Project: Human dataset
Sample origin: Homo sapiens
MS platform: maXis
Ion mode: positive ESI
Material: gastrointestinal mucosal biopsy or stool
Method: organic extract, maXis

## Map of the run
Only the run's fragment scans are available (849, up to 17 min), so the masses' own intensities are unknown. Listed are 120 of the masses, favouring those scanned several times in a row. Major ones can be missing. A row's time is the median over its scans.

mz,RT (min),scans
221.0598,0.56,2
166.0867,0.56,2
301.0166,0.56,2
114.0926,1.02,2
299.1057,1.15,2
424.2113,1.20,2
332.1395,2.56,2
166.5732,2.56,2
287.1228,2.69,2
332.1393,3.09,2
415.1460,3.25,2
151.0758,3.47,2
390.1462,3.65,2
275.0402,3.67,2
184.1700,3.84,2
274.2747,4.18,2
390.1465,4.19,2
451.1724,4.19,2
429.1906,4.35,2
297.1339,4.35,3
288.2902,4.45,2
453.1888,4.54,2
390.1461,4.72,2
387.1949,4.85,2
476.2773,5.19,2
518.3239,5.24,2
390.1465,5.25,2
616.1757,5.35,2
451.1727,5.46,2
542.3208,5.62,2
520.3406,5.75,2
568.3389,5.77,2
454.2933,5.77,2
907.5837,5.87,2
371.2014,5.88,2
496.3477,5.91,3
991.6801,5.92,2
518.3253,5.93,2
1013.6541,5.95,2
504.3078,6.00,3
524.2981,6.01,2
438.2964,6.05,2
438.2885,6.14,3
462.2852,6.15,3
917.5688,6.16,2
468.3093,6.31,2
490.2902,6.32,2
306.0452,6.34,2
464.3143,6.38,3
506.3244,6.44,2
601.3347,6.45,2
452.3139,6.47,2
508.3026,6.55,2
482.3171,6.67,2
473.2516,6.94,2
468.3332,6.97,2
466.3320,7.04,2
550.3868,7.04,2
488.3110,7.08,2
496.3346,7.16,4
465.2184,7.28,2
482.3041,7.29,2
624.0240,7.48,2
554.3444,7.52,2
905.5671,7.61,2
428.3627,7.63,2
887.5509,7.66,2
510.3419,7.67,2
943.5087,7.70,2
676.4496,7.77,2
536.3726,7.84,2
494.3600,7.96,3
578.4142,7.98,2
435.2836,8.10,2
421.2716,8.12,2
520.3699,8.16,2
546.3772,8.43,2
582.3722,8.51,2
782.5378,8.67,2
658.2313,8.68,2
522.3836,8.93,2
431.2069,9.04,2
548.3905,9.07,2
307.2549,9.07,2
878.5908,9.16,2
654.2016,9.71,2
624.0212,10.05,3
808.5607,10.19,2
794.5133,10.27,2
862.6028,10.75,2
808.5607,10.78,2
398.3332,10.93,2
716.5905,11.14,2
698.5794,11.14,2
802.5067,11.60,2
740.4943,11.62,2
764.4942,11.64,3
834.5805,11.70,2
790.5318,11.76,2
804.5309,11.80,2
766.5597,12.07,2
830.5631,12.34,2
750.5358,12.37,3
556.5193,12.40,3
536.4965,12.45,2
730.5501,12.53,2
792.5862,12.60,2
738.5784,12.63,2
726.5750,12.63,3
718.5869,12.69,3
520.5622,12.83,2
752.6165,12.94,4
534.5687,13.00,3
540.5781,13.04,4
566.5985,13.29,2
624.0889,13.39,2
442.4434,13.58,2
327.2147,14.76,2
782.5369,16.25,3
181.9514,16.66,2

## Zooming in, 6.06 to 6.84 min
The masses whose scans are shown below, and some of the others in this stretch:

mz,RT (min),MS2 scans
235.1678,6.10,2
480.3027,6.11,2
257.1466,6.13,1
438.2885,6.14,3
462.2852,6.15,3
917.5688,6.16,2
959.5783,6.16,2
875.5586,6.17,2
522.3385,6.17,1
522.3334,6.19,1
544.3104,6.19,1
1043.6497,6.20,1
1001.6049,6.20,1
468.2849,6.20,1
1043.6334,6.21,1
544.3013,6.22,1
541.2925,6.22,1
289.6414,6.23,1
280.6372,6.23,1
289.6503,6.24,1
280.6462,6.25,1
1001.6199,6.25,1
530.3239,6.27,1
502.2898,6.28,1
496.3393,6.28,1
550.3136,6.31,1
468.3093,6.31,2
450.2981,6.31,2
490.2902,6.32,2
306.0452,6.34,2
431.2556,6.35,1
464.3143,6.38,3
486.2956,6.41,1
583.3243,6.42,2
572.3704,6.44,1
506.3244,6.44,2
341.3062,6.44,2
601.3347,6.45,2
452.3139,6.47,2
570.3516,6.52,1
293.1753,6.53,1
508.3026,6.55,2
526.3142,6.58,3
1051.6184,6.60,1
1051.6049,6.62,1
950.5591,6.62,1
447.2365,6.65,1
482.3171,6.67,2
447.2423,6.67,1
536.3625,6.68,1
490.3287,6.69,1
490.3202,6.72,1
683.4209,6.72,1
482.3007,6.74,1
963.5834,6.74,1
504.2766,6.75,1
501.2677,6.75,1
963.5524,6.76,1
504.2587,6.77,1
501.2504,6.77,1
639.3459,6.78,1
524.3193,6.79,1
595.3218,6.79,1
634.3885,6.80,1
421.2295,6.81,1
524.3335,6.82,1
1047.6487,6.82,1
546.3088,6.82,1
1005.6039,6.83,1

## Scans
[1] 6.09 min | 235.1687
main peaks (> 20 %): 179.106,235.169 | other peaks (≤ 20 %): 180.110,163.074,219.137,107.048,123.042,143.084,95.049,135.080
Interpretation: Likely 3,5-Ditert-butyl-4-hydroxybenzaldehyde, CC(C)(C)c1cc(C=O)cc(C(C)(C)C)c1O (C15H22O2, [M+H]+).
Possible structures for C15H22O2 [M+H]+ (probability): 3,5-Ditert-butyl-4-hydroxybenzaldehyde, CC(C)(C)c1cc(C=O)cc(C(C)(C)C)c1O, p=87%; 3,5-Di-tert-butylsalicylaldehyde, CC(C)(C)c1cc(C=O)c(O)c(C(C)(C)C)c1, p=5%; something else, p=8%
Peak formulas, by exact mass: 107.048 = C7H7O+; 163.074 = C10H11O2+ (loss of C5H12); 179.106 = C11H15O2+ from *c1cc(C=O)cc(C(C)(C)C)c1O; 219.137 = C14H19O2+ (loss of CH4); 235.169 = C15H23O2+ precursor

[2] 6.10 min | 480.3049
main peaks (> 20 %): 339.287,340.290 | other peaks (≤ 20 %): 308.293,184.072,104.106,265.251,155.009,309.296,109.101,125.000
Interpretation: Composition C23H47NO7P+; not identified further.
Peak formulas, by exact mass: 104.106 = C5H14NO+; 155.009 = C3H8O5P+; 184.072 = C5H15NO4P+; 265.251 = C18H33O+; 308.293 = C20H38NO+; 339.287 = C21H39O3+

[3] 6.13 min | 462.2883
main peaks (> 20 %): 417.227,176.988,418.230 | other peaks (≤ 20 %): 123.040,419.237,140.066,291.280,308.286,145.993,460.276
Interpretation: Mass differences fit C2H7N to 417.227. Formula: undetermined. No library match.

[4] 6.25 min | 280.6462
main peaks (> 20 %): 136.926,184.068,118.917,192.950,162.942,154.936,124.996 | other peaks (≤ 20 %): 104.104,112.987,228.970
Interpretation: Likely inorganic or metal-containing ion.

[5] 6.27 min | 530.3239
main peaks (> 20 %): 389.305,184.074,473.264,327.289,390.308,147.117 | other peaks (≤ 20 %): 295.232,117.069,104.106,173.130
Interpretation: Best ion formula, uncertain: C27H49NO7P+. Likely class: Glycerophospholipids.
Peak formulas, by exact mass: 104.106 = C5H14NO+; 117.069 = C9H9+; 147.117 = C11H15+; 327.289 = C20H39O3+; 389.305 = C25H41O3+; 473.264 = C24H42O7P+ (loss of C3H7N)

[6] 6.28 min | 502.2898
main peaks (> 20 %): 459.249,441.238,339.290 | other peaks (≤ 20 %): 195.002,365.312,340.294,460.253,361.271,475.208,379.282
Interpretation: Best ion formula, uncertain: C23H46NNaO7P+. Likely class: Glycerophospholipids.
Peak formulas, by exact mass: 195.002 = C3H9NaO6P+; 361.271 = C21H38NaO3+; 379.282 = C21H40NaO4+; 441.238 = C21H39NaO6P+ (loss of C2H7NO); 459.249 = C21H41NaO7P+ (loss of C2H5N)

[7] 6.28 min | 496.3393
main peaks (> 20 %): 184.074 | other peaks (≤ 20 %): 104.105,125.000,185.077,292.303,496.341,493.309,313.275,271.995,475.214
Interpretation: Composition C24H51NO7P+; not identified further.
Peak formulas, by exact mass: 125.000 = C2H6O4P+; 292.303 = C20H38N+; 313.275 = C19H37O3+; 496.341 = C24H51NO7P+ precursor

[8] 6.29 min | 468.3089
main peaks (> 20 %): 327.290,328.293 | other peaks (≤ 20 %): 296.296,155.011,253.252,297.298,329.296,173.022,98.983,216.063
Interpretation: LPE 17:0, C22H46NO7P, [M+H]+; lysophosphatidylethanolamine by its class-specific fragments. The spectrum gives chain length, not branching or attachment site.
Peak formulas, by exact mass: 296.296 = C19H38NO+; 327.290 = C20H39O3+

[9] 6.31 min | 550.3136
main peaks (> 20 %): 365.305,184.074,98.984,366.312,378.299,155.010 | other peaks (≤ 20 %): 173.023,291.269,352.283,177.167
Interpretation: Probably LPS 20:2, C26H48NO9P, as [M+H]+.
Peak formulas, by exact mass: 98.984 = H4O4P+; 155.010 = C3H8O5P+; 184.074 = C5H15NO4P+; 291.269 = C20H35O+; 352.283 = C21H38NO3+; 365.305 = C23H41O3+; 366.312 = C19H45NO3P+; 378.299 = C23H40NO3+

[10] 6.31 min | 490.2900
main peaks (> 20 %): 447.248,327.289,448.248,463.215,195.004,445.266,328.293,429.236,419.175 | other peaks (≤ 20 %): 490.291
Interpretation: Comes out with scan 8, and the two masses fit one molecule, C22H46NO7P, as [M+H]+ there and [M+Na]+ here. Probably LPE 17:0, C22H46NO7P, as [M+Na]+.
Peak formulas, by exact mass: 327.289 = C20H39O3+; 429.236 = C20H39NaO6P+ (loss of C2H7NO); 445.266 = C21H43NaO6P+ (loss of CH3NO); 447.248 = C20H41NaO7P+ (loss of C2H5N); 448.248 = C19H40NNaO7P+ (loss of C3H6); 490.291 = C22H46NNaO7P+ precursor

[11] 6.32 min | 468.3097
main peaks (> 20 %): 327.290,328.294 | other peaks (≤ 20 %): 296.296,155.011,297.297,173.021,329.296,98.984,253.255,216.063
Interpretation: Lipid: LPE 17:0 (C22H46NO7P, [M+H]+).
Peak formulas, by exact mass: 155.011 = C3H8O5P+; 296.296 = C19H38NO+; 327.290 = C20H39O3+

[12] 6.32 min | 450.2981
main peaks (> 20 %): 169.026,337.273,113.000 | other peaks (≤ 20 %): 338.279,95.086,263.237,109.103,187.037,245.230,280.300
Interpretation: Best ion formula, uncertain: C22H45NO6P+. This ion alone may not settle the call.
Peak formulas, by exact mass: 95.086 = C7H11+; 113.000 = CH6O4P+; 169.026 = C4H10O5P+; 187.037 = C4H12O6P+; 263.237 = C18H31O+; 280.300 = C19H38N+; 337.273 = C21H37O3+

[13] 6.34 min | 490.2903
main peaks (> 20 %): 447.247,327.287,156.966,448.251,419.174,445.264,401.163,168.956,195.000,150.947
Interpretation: Elutes with scan 8, and together they fit one molecule, C22H46NO7P, as [M+H]+ there and [M+Na]+ here. From this scan alone: Tentatively CCCCCCCCCCCCCCCC(=O)OCC(COP(=O)(O)OCCN)OC or a related isomer (C22H46NO7P, [M+Na]+).

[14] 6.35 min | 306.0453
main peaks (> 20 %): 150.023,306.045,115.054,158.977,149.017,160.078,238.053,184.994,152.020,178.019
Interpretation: Ion C16H14Cl2NO+, likely [M+H]+ of C16H13Cl2NO; structure open.
Possible structures for C16H13Cl2NO [M+H]+ (probability): ON=C1CCC(c2ccc(Cl)c(Cl)c2)c2ccccc21, p=30%; O=C1CCC(c2ccc(Cl)c(Cl)c2)c2ccccc2N1, p=4%; something else, p=66%
Peak formulas, by exact mass: 115.054 = C9H7+; 149.017 = C9H6Cl+; 158.977 = C7H5Cl2+; 184.994 = C9H7Cl2+; 306.045 = C16H14Cl2NO+ precursor

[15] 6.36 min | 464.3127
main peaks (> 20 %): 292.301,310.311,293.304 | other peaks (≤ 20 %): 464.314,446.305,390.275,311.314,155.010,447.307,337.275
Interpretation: [M+H]+ of LPE O-18:2, C23H46NO6P; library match, given at the level the spectrum supports.
Peak formulas, by exact mass: 155.010 = C3H8O5P+; 292.301 = C20H38N+; 310.311 = C20H40NO+; 390.275 = C20H41NO4P+ (loss of C3H6O2); 446.305 = C23H45NO5P+ (loss of H2O); 464.314 = C23H47NO6P+ precursor

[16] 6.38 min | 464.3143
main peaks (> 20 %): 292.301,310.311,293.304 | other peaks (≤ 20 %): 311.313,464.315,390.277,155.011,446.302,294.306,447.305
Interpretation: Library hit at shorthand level: LPE O-18:2 | C23H46NO6P | [M+H]+.
Peak formulas, by exact mass: 155.011 = C3H8O5P+; 292.301 = C20H38N+; 310.311 = C20H40NO+; 390.277 = C20H41NO4P+ (loss of C3H6O2); 446.302 = C23H45NO5P+ (loss of H2O); 464.315 = C23H47NO6P+ precursor

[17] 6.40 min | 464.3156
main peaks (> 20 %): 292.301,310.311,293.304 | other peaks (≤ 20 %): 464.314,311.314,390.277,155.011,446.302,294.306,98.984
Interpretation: Tentatively the lipid LPE O-18:2 (C23H46NO6P, [M+H]+). This scan alone may not settle the call.
Peak formulas, by exact mass: 292.301 = C20H38N+; 310.311 = C20H40NO+; 390.277 = C20H41NO4P+ (loss of C3H6O2); 446.302 = C23H45NO5P+ (loss of H2O); 464.314 = C23H47NO6P+ precursor

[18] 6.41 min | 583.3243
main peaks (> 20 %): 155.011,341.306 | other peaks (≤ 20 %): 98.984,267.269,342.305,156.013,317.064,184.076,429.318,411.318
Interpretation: Probably LPI 18:0, C27H53O12P, as [M+H-H2O]+.
Peak formulas, by exact mass: 98.984 = H4O4P+; 155.011 = C3H8O5P+; 267.269 = C18H35O+; 341.306 = C21H41O3+; 429.318 = C24H45O6+

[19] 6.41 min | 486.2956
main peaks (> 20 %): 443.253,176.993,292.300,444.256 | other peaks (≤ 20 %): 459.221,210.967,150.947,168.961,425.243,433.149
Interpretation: Elutes with scan 15, and together they fit one molecule, C23H46NO6P, as [M+H]+ there and [M+Na]+ here. Tentatively the lipid LPE O-18:2 (C23H46NO6P, [M+Na]+). This scan alone may not settle the call.
Peak formulas, by exact mass: 176.993 = C3H7NaO5P+; 425.243 = C21H39NaO5P+ (loss of C2H7NO); 443.253 = C21H41NaO6P+ (loss of C2H5N)

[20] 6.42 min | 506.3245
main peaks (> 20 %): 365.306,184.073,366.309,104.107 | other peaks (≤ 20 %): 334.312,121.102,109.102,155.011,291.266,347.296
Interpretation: Composition C25H49NO7P+; not identified further.
Peak formulas, by exact mass: 104.107 = C5H14NO+; 109.102 = C8H13+; 121.102 = C9H13+; 184.073 = C5H15NO4P+; 291.266 = C20H35O+; 334.312 = C22H40NO+; 347.296 = C23H39O2+; 365.306 = C23H41O3+

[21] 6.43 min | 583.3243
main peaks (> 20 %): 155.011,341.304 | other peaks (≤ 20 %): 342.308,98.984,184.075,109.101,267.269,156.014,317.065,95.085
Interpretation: Probably LPI 18:0, C27H53O12P, as [M+H-H2O]+.
Peak formulas, by exact mass: 95.085 = C7H11+; 98.984 = H4O4P+; 109.101 = C8H13+; 267.269 = C18H35O+; 341.304 = C21H41O3+

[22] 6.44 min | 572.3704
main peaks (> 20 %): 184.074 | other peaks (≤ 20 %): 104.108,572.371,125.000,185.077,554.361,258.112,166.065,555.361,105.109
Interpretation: [M+H]+ of LPC 22:4, C30H54NO7P (rule-based lipid annotation).
Peak formulas, by exact mass: 104.108 = C5H14NO+; 125.000 = C2H6O4P+; 554.361 = C30H53NO6P+ (loss of H2O); 572.371 = C30H55NO7P+ precursor

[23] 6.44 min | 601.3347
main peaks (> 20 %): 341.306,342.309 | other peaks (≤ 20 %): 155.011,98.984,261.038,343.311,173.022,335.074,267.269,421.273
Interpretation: Elutes with scan 18, and the two masses fit one molecule, C27H53O12P, as [M+H-H2O]+ there and [M+H]+ here. Probably LPI 18:0, C27H53O12P, as [M+H]+.
Peak formulas, by exact mass: 98.984 = H4O4P+; 155.011 = C3H8O5P+; 341.306 = C21H41O3+

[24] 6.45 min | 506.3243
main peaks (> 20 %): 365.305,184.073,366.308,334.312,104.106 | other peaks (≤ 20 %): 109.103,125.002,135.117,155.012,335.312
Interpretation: Composition C25H49NO7P+; not identified further.
Peak formulas, by exact mass: 104.106 = C5H14NO+; 109.103 = C8H13+; 135.117 = C10H15+; 184.073 = C5H15NO4P+; 334.312 = C22H40NO+; 365.305 = C23H41O3+

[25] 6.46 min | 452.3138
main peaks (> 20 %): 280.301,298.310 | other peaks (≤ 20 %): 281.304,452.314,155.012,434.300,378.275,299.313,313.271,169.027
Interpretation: Tentatively the lipid LPE O-17:1 (C22H46NO6P, [M+H]+).
Peak formulas, by exact mass: 280.301 = C19H38N+; 298.310 = C19H40NO+; 378.275 = C19H41NO4P+ (loss of C3H6O2); 434.300 = C22H45NO5P+ (loss of H2O); 452.314 = C22H47NO6P+ precursor

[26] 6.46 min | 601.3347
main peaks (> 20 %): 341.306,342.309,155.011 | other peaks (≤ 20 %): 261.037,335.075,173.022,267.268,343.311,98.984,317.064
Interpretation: Elutes with scan 18, and together they fit one molecule, C27H53O12P, as [M+H-H2O]+ there and [M+H]+ here. Probably LPI 18:0, C27H53O12P, as [M+H]+.
Peak formulas, by exact mass: 155.011 = C3H8O5P+; 341.306 = C21H41O3+

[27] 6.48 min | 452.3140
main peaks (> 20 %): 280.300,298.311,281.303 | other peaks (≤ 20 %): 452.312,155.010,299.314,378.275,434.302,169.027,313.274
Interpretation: Tentatively the lipid LPE O-17:1 (C22H46NO6P, [M+H]+).
Peak formulas, by exact mass: 155.010 = C3H8O5P+; 280.300 = C19H38N+; 298.311 = C19H40NO+; 378.275 = C19H41NO4P+ (loss of C3H6O2); 452.312 = C22H47NO6P+ precursor

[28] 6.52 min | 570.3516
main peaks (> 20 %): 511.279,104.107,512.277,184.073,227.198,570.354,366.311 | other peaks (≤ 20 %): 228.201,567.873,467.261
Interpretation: Probably LPC 20:2, C28H54NO7P, as [M+Na]+. This scan alone may not settle the call.
Peak formulas, by exact mass: 104.107 = C5H14NO+; 511.279 = C25H45NaO7P+ (loss of C3H9N); 512.277 = C24H44NNaO7P+ (loss of C4H10); 570.354 = C28H54NNaO7P+ precursor

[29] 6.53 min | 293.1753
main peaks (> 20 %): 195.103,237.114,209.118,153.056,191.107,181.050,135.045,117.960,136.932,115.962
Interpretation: Best ion formula, uncertain: C17H25O4+.
Peak formulas, by exact mass: 135.045 = C8H7O2+; 153.056 = C8H9O3+; 181.050 = C9H9O4+; 191.107 = C12H15O2+; 195.103 = C11H15O3+ (loss of C6H10O); 209.118 = C12H17O3+ (loss of C5H8O); 237.114 = C13H17O4+ (loss of C4H8)

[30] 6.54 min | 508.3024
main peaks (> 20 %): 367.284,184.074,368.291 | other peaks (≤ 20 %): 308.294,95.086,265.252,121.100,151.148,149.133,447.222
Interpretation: Composition C24H47NO8P+; not identified further.
Peak formulas, by exact mass: 95.086 = C7H11+; 121.100 = C9H13+; 149.133 = C11H17+; 151.148 = C11H19+; 184.074 = C5H15NO4P+; 265.252 = C18H33O+; 308.294 = C20H38NO+; 367.284 = C22H39O4+; 368.291 = C18H43NO4P+

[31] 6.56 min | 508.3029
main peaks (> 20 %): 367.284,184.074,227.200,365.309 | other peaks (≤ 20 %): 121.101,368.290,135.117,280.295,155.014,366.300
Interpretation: Best ion formula, uncertain: C24H47NO8P+.
Peak formulas, by exact mass: 121.101 = C9H13+; 135.117 = C10H15+; 227.200 = C14H27O2+; 365.309 = C23H41O3+; 366.300 = C22H40NO3+; 367.284 = C22H39O4+

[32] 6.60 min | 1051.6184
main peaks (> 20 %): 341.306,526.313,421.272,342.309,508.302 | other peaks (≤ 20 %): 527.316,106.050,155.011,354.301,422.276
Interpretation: Composition C48H97N2O18P2+; not identified further. Likely class: Glycerophospholipids.
Peak formulas, by exact mass: 106.050 = C3H8NO3+; 354.301 = C21H40NO3+

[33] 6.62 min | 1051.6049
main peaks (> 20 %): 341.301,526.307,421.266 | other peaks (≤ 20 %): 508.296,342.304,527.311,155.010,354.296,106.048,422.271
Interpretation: Best ion formula, uncertain: C48H99KN2NaO14P2+. This ion alone may not settle the call. Some main peaks are unassigned, so the spectrum may be mixed.

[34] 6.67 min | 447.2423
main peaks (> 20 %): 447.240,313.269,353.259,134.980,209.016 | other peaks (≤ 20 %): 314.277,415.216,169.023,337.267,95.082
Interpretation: Mass differences fit CH4O to 415.216. By mass alone: 169.023 C6H5N2O4+. Formula: undetermined. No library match.

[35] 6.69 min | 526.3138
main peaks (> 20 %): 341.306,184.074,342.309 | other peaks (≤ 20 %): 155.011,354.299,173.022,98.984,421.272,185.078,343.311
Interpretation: [M+H]+ of LPS 18:0, C24H48NO9P.
Peak formulas, by exact mass: 98.984 = H4O4P+; 155.011 = C3H8O5P+; 341.306 = C21H41O3+; 354.299 = C21H40NO3+; 421.272 = C21H42O6P+

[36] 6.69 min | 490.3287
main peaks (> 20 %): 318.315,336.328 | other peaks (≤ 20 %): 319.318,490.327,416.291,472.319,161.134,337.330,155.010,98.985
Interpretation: Probably LPE O-20:3, C25H48NO6P, as [M+H]+.
Peak formulas, by exact mass: 98.985 = H4O4P+; 155.010 = C3H8O5P+; 318.315 = C22H40N+; 336.328 = C22H42NO+; 416.291 = C22H43NO4P+ (loss of C3H6O2); 472.319 = C25H47NO5P+ (loss of H2O); 490.327 = C25H49NO6P+ precursor

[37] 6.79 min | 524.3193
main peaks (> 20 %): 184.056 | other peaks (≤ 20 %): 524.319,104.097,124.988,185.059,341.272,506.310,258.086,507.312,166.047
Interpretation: Candidate ion formulas, none certain: C26H47NNaO8+ 0.12. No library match.

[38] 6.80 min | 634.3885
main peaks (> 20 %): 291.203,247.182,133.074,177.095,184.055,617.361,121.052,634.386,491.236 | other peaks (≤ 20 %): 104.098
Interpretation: Mass differences fit NH3 to 617.361. Candidate ion formulas, none certain: C34H56N3O6S+ 0.14. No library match.

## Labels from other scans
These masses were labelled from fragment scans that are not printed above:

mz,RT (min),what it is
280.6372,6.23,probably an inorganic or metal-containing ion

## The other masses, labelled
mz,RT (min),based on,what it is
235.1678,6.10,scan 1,"likely 3,5-Ditert-butyl-4-hydroxybenzaldehyde, C15H22O2 [M+H]+, usually a lab contaminant"
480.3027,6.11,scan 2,C23H47NO7P+
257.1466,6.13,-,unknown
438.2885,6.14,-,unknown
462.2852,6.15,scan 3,unknown
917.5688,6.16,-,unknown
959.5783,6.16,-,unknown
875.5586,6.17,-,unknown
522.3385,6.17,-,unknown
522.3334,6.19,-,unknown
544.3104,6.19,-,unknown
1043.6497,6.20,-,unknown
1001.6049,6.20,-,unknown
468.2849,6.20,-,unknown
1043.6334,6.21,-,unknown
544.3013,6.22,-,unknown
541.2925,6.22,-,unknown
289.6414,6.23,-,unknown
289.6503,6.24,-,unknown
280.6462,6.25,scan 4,probably an inorganic or metal-containing ion
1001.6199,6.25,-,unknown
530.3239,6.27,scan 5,tentatively C27H49NO7P+
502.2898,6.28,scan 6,tentatively C23H46NNaO7P+
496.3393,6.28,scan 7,C24H51NO7P+
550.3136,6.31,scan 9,"likely LPS 20:2, C26H48NO9P [M+H]+"
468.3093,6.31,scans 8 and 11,"LPE 17:0, C22H46NO7P [M+H]+"
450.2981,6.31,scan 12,tentatively C22H45NO6P+
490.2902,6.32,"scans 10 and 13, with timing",probably [M+Na]+ of the molecule that gives 468.3093 (LPE 17:0)
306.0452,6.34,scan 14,probably C16H13Cl2NO [M+H]+
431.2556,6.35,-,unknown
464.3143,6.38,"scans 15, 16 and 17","putatively LPE O-18:2, C23H46NO6P [M+H]+"
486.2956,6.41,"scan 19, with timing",probably [M+Na]+ of the molecule that gives 464.3143 (putatively LPE O-18:2)
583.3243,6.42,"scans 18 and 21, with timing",probably [M+H-H2O]+ of the molecule that gives 601.3347 (likely LPI 18:0)
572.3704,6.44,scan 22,"LPC 22:4, C30H54NO7P [M+H]+"
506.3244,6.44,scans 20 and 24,C25H49NO7P+
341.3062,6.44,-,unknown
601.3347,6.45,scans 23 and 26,"likely LPI 18:0, C27H53O12P [M+H]+"
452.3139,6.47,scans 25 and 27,"tentatively LPE O-17:1, C22H46NO6P [M+H]+"
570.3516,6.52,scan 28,"likely LPC 20:2, C28H54NO7P [M+Na]+"
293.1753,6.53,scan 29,tentatively C17H25O4+
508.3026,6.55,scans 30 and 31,C24H47NO8P+
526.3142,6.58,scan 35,"LPS 18:0, C24H48NO9P [M+H]+"
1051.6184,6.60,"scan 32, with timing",probably [2M+H]+ of the molecule that gives 526.3142 (LPS 18:0)
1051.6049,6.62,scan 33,tentatively C48H99KN2NaO14P2+ (the spectrum may be mixed)
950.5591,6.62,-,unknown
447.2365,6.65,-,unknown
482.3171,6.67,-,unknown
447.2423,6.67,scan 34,unknown
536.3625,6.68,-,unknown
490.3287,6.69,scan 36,"likely LPE O-20:3, C25H48NO6P [M+H]+"
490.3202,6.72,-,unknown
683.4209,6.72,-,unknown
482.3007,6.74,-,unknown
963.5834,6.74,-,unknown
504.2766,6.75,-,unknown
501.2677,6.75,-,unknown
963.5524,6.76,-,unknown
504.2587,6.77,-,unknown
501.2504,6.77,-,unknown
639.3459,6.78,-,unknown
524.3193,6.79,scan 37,unknown
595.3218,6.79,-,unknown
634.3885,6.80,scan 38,unknown
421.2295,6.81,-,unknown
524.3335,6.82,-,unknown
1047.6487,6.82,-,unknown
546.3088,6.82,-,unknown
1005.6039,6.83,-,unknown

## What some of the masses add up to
- At 6.31 min, 2 masses probably come from one molecule, LPE 17:0 (C22H46NO7P): 468.3093 [M+H]+ and 490.2902 [M+Na]+.
- At 6.38 min, 2 masses probably come from one molecule, putatively LPE O-18:2 (C23H46NO6P): 464.3143 [M+H]+ and 486.2956 [M+Na]+.
- At 6.45 min, 2 masses probably come from one molecule, likely LPI 18:0 (C27H53O12P): 601.3347 [M+H]+ and 583.3243 [M+H-H2O]+.
- At 6.58 min, 2 masses probably come from one molecule, LPS 18:0 (C24H48NO9P): 526.3142 [M+H]+ and 1051.6184 [2M+H]+.